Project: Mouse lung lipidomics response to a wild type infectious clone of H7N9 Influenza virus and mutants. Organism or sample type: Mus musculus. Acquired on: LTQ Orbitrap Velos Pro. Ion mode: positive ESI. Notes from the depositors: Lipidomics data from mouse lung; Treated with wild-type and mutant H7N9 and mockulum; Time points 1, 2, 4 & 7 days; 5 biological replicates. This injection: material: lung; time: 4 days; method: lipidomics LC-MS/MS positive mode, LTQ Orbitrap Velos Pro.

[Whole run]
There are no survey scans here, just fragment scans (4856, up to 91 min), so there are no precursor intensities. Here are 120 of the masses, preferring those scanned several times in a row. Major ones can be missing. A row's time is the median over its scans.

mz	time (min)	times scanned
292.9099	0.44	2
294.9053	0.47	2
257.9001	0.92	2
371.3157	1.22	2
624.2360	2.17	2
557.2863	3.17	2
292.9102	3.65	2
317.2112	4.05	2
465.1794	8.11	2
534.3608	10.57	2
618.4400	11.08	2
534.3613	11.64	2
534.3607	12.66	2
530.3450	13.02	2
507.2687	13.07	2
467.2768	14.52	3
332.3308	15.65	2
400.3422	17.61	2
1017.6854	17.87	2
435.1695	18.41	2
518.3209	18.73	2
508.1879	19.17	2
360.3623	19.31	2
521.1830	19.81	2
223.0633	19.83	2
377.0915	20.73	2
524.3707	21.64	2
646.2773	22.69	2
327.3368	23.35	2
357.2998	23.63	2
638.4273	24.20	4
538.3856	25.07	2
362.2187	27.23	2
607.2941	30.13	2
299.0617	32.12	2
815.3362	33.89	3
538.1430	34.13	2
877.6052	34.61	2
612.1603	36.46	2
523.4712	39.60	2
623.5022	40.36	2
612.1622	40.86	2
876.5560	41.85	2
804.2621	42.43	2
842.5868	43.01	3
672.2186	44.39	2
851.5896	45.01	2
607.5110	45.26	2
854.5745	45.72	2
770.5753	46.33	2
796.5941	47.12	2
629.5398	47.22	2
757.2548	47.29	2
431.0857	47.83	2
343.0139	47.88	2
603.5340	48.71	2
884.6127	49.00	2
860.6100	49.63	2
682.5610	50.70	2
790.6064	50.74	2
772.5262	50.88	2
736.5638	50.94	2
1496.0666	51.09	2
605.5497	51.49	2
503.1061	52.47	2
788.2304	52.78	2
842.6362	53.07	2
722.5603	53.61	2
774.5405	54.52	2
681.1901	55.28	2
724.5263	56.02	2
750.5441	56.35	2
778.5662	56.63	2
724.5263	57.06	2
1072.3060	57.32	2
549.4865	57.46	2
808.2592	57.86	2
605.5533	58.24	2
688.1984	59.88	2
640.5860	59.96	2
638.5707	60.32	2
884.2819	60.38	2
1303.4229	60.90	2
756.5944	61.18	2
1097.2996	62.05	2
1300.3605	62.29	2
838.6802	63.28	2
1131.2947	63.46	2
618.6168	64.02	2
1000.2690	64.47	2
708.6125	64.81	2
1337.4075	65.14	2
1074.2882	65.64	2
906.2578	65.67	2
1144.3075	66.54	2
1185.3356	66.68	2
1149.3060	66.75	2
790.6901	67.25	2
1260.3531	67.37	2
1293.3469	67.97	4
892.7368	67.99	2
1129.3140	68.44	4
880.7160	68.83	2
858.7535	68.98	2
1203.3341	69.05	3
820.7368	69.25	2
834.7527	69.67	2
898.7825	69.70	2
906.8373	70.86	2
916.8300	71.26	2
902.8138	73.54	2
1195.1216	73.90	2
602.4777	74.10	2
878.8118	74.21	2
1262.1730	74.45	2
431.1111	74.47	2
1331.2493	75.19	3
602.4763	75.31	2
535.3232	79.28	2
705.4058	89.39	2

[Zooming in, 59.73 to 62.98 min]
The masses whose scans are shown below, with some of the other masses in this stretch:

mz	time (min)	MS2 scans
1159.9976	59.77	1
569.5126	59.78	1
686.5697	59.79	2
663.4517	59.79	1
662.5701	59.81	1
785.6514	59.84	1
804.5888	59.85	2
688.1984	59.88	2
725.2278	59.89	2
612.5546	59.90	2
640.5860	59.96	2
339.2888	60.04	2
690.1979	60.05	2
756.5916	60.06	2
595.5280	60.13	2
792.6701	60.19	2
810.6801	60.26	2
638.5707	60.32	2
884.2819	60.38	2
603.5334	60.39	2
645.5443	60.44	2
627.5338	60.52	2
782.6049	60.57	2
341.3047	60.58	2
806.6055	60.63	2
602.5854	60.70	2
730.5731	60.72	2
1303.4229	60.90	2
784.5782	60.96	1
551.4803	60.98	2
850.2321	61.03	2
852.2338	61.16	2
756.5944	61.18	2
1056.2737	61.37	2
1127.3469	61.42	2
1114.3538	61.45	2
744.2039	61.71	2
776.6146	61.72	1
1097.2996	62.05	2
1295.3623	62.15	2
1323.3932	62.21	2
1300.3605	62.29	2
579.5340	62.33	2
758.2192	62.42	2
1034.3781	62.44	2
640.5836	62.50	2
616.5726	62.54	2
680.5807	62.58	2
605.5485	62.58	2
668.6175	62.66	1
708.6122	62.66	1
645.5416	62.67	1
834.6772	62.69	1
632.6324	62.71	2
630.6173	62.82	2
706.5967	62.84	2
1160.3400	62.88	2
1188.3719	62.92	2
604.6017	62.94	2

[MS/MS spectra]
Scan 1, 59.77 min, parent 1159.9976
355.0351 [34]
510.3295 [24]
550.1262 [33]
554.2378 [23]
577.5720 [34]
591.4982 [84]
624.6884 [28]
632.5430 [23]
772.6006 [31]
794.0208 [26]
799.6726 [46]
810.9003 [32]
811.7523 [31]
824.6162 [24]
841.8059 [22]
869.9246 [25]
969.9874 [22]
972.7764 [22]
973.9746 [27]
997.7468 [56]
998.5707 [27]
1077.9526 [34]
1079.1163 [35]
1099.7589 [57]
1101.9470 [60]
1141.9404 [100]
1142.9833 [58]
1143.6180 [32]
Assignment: Tentative composition C70H136NaO10+. This ion alone may not settle the call.

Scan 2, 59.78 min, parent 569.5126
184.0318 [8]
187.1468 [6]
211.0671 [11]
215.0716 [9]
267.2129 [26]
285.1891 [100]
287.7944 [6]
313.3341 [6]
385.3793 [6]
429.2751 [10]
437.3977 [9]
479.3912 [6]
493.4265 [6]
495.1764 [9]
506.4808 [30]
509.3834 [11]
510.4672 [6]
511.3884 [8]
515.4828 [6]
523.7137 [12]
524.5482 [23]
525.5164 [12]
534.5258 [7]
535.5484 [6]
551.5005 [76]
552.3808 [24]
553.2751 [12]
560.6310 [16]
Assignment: Tentative composition C35H69O5+.

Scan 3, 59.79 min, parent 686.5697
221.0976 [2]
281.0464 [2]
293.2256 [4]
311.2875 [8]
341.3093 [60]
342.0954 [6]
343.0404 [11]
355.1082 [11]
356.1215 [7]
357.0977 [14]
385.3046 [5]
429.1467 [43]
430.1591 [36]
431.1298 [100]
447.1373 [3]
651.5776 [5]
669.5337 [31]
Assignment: Tentative composition C43H76NO5+. This scan alone may not settle the call. Much of the strong signal is not assigned to this ion.

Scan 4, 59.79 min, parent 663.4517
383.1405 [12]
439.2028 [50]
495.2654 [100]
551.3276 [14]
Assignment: Ion formula C42H64O4P+; adduct and structure open. Likely class: Organic phosphoric acids and derivatives.
Peak assignments:
  551.3276 C34H48O4P+
  495.2654 C30H40O4P+
  439.2028 C26H32O4P+
  383.1405 C22H24O4P+

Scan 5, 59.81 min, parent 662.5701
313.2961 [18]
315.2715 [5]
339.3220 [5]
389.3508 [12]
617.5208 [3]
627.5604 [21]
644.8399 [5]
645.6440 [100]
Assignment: Tentative composition C41H76NO5+. This scan alone may not settle the call. Much of the strong signal is not assigned to this ion.

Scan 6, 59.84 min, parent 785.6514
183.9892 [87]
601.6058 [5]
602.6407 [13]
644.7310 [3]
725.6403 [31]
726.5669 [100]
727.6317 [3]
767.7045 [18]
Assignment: Tentative composition C45H90N2O6P+.

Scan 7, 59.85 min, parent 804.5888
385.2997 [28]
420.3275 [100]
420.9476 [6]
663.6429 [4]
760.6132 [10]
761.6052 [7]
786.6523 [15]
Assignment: Ion formula C47H83NO7P+; adduct and structure open. Likely class: Glycerophospholipids. This scan alone may not settle the call.
Peak assignments:
  420.3275 C29H42NO+

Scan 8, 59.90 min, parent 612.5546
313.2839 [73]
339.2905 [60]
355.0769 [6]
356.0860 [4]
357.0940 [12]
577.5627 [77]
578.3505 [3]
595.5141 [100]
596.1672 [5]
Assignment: Likely inorganic or metal-containing ion.

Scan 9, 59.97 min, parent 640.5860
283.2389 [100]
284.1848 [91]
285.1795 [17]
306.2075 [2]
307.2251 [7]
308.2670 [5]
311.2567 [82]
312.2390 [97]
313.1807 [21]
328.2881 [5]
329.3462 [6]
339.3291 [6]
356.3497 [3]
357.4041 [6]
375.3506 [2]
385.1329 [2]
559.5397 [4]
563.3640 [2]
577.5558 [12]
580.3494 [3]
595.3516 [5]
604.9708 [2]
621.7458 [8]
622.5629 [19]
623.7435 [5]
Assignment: Tentative composition C39H78NO5+.

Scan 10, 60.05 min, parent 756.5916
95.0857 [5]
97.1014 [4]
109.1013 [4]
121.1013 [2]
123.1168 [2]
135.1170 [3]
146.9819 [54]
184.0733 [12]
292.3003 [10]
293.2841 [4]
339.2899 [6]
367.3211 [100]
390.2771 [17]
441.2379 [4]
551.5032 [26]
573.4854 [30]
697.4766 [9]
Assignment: Ion formula C43H83NO7P+; adduct and structure open. Likely class: Glycerophospholipids.
Peak assignments:
  573.4854 C37H65O4+
  551.5032 C35H67O4+
  390.2771 C20H41NO4P+
  367.3211 C23H43O3+
  339.2899 C21H39O3+
  293.2841 C20H37O+
  292.3003 C20H38N+
  184.0733 C5H15NO4P+
  95.0857 C7H11+

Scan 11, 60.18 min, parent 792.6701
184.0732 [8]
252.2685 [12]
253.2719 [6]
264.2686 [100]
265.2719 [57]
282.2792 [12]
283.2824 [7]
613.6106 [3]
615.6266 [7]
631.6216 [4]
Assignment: Ion C48H90NO7+, likely [M+H-H2O]+ of C48H91NO8; structure open. Likely class: Sphingolipids.
Peak assignments:
  282.2792 C18H36NO+
  264.2686 C18H34N+
  252.2685 C17H34N+

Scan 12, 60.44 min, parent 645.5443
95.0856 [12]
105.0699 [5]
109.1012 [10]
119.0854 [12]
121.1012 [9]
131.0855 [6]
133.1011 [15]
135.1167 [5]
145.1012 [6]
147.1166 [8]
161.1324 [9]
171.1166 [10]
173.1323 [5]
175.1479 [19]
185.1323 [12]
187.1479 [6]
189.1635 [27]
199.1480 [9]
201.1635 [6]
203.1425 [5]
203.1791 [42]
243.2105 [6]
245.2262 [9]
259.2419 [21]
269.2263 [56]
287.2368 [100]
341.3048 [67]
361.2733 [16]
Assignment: Ion C41H73O5+, likely [M+H]+ of C41H72O5; structure open. Likely class: Glycerolipids.
Peak assignments:
  361.2733 C23H37O3+
  341.3048 C21H41O3+
  287.2368 C20H31O+
  269.2263 C20H29+
  259.2419 C19H31+
  245.2262 C18H29+
  243.2105 C18H27+
  203.1791 C15H23+
  203.1425 C14H19O+
  201.1635 C15H21+
  199.1480 C15H19+
  189.1635 C14H21+
  187.1479 C14H19+
  185.1323 C14H17+
  175.1479 C13H19+
  173.1323 C13H17+
  171.1166 C13H15+
  161.1324 C12H17+
  147.1166 C11H15+
  145.1012 C11H13+
  135.1167 C10H15+
  133.1011 C10H13+
  131.0855 C10H11+
  121.1012 C9H13+
  119.0854 C9H11+
  109.1012 C8H13+
  105.0699 C8H9+
  95.0856 C7H11+

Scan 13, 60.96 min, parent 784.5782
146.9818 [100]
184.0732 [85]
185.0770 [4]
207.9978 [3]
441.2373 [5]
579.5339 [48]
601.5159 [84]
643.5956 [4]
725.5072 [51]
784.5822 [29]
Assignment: Tentative composition C42H84NNaO8P+. Likely class: Glycerophospholipids.
Peak assignments:
  784.5822 C42H84NNaO8P+ (precursor)
  725.5072 C39H75NaO8P+ loss of C3H9N
  601.5159 C37H70NaO4+
  441.2373 C21H39NaO6P+
  146.9818 C2H5NaO4P+

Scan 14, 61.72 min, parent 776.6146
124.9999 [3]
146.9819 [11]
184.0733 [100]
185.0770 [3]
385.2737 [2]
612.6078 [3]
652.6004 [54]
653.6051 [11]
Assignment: Ion C43H87NO8P+, likely [M+H]+ of C43H86NO8P; structure open. Likely class: Glycerophospholipids.
Peak assignments:
  184.0733 C5H15NO4P+

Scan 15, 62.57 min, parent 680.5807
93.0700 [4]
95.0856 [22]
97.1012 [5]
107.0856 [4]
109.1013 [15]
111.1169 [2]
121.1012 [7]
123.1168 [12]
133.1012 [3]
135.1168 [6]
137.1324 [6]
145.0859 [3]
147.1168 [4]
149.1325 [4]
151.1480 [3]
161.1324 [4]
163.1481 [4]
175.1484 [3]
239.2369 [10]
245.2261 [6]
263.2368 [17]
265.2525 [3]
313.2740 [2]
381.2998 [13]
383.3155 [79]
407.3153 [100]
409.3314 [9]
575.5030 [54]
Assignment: Ion C41H78NO6+, likely [M+NH4]+ of C41H74O6; structure open. Likely class: Glycerolipids.
Peak assignments:
  575.5030 C37H67O4+
  409.3314 C25H45O4+
  407.3153 C25H43O4+
  383.3155 C23H43O4+
  381.2998 C23H41O4+
  263.2368 C18H31O+
  245.2261 C18H29+
  239.2369 C16H31O+
  161.1324 C12H17+
  137.1324 C10H17+
  135.1168 C10H15+
  123.1168 C9H15+
  121.1012 C9H13+
  109.1013 C8H13+
  107.0856 C8H11+
  97.1012 C7H13+
  95.0856 C7H11+

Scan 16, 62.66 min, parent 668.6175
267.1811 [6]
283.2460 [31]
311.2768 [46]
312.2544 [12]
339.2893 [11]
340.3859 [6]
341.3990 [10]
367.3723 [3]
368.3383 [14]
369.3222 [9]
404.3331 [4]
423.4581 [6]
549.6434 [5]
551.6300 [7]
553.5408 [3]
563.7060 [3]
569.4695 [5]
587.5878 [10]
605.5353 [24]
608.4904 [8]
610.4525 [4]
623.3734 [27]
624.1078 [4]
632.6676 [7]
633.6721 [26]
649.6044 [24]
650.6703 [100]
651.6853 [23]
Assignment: Tentative composition C41H82NO5+.

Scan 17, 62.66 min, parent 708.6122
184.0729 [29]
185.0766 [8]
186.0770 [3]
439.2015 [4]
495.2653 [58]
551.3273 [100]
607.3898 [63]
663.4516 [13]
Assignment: Tentative composition C43H82NO6+. The call may need more than this one scan. Much of the strong signal is not assigned to this ion.

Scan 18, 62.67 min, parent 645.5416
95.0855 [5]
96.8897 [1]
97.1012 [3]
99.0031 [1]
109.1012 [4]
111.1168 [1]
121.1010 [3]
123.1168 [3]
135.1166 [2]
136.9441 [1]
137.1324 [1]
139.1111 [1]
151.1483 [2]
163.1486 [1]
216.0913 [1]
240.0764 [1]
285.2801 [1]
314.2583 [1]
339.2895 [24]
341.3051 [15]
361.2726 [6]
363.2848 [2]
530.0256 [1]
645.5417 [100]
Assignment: Ion C39H74NaO5+, likely [M+Na]+ of C39H74O5; structure open. Likely class: Glycerolipids.
Peak assignments:
  645.5417 C39H74NaO5+ (precursor)
  361.2726 C21H38NaO3+
  341.3051 C21H41O3+
  339.2895 C21H39O3+
  285.2801 C18H37O2+
  163.1486 C12H19+
  151.1483 C11H19+
  139.1111 C9H15O+
  137.1324 C10H17+
  135.1166 C10H15+
  123.1168 C9H15+
  121.1010 C9H13+
  111.1168 C8H15+
  109.1012 C8H13+
  97.1012 C7H13+
  95.0855 C7H11+

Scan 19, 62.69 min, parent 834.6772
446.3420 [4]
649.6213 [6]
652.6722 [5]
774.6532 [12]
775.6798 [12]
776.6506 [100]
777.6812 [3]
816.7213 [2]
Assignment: Tentatively the lipid HexCer 42:1;O2 (C48H93NO8, [M+Na]+). This ion alone may not settle the call.
Peak assignments:
  775.6798 C47H92NaO6+ loss of CHNO2
  652.6722 C44H87NNa+
  446.3420 C31H44NO+

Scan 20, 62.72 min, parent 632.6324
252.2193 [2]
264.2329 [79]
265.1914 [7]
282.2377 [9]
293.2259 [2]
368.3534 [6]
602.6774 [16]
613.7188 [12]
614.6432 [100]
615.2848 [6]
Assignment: Ion formula C42H82NO2+; adduct and structure open. This scan alone may not settle the call. Much of the strong signal is not assigned to this ion.

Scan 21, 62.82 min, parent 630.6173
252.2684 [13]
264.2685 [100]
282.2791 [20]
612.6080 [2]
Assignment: Ion C42H80NO2+, likely [M+H-H2O]+ of C42H81NO3; structure open. Likely class: Sphingolipids.
Peak assignments:
  282.2791 C18H36NO+
  264.2685 C18H34N+
  252.2684 C17H34N+

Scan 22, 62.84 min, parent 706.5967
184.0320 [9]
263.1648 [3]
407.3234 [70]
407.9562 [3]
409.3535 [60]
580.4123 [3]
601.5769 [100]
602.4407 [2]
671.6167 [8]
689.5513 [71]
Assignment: Tentative composition C43H80NO6+.
Peak assignments:
  601.5769 C37H77O5+

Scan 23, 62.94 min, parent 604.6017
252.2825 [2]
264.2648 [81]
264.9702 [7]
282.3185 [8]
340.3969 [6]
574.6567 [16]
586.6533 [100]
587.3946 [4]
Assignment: Tentative composition C40H78NO2+. Much of the strong signal is not assigned to this ion.

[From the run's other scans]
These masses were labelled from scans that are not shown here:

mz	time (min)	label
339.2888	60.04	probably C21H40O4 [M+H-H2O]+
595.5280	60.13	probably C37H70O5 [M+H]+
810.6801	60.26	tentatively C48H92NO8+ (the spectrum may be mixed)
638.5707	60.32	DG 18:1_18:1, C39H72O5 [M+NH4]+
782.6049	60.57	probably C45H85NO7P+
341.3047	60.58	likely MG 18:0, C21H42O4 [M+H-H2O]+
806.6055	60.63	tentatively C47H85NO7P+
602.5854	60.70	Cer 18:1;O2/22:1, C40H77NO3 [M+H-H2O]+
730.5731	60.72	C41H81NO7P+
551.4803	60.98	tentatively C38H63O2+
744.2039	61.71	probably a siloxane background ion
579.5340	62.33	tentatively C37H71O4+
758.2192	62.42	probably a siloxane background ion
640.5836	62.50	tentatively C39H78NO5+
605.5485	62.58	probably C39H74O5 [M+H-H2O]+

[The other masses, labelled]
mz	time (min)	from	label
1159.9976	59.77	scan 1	tentatively C70H136NaO10+
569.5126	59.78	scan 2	tentatively C35H69O5+
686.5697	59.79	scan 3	tentatively C43H76NO5+ (the spectrum may be mixed)
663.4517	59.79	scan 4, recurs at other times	C42H64O4P+ (perhaps background, or a peak's tail)
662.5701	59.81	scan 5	tentatively C41H76NO5+ (the spectrum may be mixed)
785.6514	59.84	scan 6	tentatively C45H90N2O6P+
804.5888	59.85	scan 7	probably C47H83NO7P+
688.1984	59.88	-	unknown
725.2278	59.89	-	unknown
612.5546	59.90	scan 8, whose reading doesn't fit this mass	unknown
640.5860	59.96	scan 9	tentatively C39H78NO5+
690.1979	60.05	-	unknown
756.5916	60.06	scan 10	C43H83NO7P+
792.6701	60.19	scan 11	probably C48H91NO8 [M+H-H2O]+
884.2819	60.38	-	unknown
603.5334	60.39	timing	probably [M+H-H2O]+ of the molecule that gives 638.5707 (DG 18:1_18:1)
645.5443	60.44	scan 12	probably C41H72O5 [M+H]+
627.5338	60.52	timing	probably [M+H-H2O]+ of the molecule that gives 645.5443 (C41H72O5)
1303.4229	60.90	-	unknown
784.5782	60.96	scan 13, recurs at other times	tentatively C42H84NNaO8P+ (perhaps background, or a peak's tail)
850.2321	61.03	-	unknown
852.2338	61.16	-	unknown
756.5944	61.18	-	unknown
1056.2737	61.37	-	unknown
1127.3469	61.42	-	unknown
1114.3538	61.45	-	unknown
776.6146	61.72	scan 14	probably C43H86NO8P [M+H]+
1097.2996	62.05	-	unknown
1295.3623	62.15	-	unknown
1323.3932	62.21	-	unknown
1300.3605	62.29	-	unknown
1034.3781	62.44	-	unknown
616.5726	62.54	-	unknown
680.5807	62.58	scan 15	probably C41H74O6 [M+NH4]+
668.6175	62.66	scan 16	tentatively C41H82NO5+
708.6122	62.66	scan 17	tentatively C43H82NO6+ (the spectrum may be mixed)
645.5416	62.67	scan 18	probably C39H74O5 [M+Na]+
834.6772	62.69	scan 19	tentatively HexCer 42:1;O2, C48H93NO8 [M+Na]+
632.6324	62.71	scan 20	probably C42H82NO2+ (the spectrum may be mixed)
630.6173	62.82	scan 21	probably C42H81NO3 [M+H-H2O]+
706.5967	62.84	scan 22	tentatively C43H80NO6+
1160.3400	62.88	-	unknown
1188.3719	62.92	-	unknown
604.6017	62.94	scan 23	tentatively C40H78NO2+ (the spectrum may be mixed)

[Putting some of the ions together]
- At 60.32 min, 2 masses probably come from one molecule, DG 18:1_18:1 (C39H72O5): 638.5707 [M+NH4]+ and 603.5334 [M+H-H2O]+.
- At 60.44 min, 2 masses probably come from one molecule, C41H72O5: 645.5443 [M+H]+ and 627.5338 [M+H-H2O]+.